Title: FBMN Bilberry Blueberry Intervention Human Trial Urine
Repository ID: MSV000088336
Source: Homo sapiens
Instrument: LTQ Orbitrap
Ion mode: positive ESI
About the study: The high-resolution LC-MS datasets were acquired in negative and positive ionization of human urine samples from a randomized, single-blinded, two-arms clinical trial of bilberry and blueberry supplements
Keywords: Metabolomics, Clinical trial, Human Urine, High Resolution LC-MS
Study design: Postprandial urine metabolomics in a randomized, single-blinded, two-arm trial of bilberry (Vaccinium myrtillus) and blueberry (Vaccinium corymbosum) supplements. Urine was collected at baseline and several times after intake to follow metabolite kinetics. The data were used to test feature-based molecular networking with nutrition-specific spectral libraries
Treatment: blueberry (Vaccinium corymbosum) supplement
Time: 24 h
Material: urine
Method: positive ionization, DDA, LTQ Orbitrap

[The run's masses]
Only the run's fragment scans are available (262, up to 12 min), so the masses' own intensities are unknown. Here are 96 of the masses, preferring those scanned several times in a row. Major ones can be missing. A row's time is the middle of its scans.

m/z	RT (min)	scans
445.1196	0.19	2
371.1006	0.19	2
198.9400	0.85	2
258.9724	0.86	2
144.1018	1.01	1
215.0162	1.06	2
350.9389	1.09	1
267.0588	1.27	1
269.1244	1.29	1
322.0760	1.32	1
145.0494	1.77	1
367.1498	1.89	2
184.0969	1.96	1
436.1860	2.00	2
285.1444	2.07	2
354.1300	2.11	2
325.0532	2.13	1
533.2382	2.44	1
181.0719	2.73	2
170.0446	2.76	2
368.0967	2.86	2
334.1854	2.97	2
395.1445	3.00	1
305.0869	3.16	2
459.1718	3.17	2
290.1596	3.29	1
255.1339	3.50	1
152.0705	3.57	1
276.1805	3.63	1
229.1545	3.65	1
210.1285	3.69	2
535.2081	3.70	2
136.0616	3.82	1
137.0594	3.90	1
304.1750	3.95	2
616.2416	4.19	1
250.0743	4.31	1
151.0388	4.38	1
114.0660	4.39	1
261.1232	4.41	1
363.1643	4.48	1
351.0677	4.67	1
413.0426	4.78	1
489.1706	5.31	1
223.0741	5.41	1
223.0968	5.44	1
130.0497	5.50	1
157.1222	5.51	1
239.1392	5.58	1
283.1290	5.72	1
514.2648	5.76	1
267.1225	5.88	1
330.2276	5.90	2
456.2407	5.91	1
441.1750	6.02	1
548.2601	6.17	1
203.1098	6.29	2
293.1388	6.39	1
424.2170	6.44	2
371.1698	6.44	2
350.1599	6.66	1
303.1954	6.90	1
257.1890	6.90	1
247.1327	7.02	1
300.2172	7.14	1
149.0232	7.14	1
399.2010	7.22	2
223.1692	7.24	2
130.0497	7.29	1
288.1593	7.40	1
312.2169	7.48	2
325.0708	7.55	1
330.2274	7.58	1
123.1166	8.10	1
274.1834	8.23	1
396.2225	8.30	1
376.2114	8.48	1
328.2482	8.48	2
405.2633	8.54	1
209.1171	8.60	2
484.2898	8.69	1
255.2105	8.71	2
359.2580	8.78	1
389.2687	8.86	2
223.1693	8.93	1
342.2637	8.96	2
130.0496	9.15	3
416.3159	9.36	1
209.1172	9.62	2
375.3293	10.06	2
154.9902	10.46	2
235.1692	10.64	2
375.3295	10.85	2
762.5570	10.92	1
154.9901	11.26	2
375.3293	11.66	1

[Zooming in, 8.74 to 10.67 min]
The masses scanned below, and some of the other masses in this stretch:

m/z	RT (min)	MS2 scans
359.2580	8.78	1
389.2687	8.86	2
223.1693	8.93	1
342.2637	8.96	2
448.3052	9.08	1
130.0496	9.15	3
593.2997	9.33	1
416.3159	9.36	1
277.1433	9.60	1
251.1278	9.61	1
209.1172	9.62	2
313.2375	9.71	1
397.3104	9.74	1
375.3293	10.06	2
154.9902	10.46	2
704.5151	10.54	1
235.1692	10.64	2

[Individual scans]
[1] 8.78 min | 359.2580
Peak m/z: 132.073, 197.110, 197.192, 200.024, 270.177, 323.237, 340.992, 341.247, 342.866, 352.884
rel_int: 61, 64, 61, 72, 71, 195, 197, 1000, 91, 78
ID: Ion C23H35O3+, likely [M+H]+ of C23H34O3; structure open. Confidence 0.80.
Peak formulas, by exact mass:
  323.237 = C23H31O+ (loss of 2 H2O)
  341.247 = C23H33O2+ (loss of H2O)

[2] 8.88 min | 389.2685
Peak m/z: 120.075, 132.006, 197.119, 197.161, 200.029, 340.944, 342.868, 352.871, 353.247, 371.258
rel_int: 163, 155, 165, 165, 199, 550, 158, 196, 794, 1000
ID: Ion C24H37O4+, likely [M+H]+ of C24H36O4; structure open.

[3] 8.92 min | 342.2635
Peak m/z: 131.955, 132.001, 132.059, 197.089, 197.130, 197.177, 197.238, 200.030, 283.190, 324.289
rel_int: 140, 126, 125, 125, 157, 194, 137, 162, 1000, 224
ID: Composition C19H36NO4+; not identified further.

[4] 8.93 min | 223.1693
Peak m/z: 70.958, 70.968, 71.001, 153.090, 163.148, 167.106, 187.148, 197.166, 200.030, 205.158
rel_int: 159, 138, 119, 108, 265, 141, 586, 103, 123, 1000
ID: Ion C14H23O2+, likely [M+H]+ of C14H22O2; structure open. Confidence 0.74.
Peak formulas, by exact mass:
  153.090 = C9H13O2+ (loss of C5H10)
  163.148 = C12H19+ (loss of C2H4O2)
  167.106 = C10H15O2+ (loss of C4H8)
  187.148 = C14H19+ (loss of 2 H2O)
  205.158 = C14H21O+ (loss of H2O)

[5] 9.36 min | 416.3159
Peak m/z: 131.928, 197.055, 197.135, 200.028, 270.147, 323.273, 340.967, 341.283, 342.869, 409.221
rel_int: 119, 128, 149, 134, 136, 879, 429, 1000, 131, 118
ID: Composition C26H42NO3+; not identified further.

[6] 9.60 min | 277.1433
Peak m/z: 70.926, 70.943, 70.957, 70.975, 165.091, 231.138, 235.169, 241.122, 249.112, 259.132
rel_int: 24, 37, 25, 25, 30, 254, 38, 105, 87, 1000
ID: Ion C16H21O4+, likely [M+H]+ of C16H20O4; structure open. Confidence 0.78.
Peak formulas, by exact mass:
  231.138 = C15H19O2+ (loss of CH2O2)
  241.122 = C16H17O2+ (loss of 2 H2O)
  249.112 = C14H17O4+ (loss of C2H4)
  259.132 = C16H19O3+ (loss of H2O)

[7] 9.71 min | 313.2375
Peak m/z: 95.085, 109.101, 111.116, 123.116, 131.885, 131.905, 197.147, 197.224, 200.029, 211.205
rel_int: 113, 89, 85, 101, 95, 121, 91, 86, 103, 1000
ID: Tentative composition C18H33O4+. Confidence 0.63.
Peak formulas, by exact mass:
  95.085 = C7H11+
  109.101 = C8H13+
  111.116 = C8H15+
  123.116 = C9H15+
  211.205 = C14H27O+

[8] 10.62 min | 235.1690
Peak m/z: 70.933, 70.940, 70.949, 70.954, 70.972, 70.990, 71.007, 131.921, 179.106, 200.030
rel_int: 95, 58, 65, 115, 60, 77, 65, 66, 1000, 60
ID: Tentative composition C15H23O2+. Confidence 0.90.
Peak formulas, by exact mass:
  179.106 = C11H15O2+ (loss of C4H8)

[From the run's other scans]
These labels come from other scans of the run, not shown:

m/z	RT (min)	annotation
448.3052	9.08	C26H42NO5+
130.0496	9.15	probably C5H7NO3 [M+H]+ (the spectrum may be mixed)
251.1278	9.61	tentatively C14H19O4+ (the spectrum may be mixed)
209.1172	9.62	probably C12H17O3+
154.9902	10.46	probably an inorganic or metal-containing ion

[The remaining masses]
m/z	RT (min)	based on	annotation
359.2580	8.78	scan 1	probably C23H34O3 [M+H]+
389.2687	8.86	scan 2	probably C24H36O4 [M+H]+
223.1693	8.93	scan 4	probably C14H22O2 [M+H]+
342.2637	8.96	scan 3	probably C19H36NO4+
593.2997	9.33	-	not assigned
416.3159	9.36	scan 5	probably C26H42NO3+
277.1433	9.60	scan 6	probably C16H20O4 [M+H]+
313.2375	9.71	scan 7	tentatively C18H33O4+
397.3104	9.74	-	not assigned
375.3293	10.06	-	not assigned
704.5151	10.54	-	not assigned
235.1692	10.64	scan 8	tentatively C15H23O2+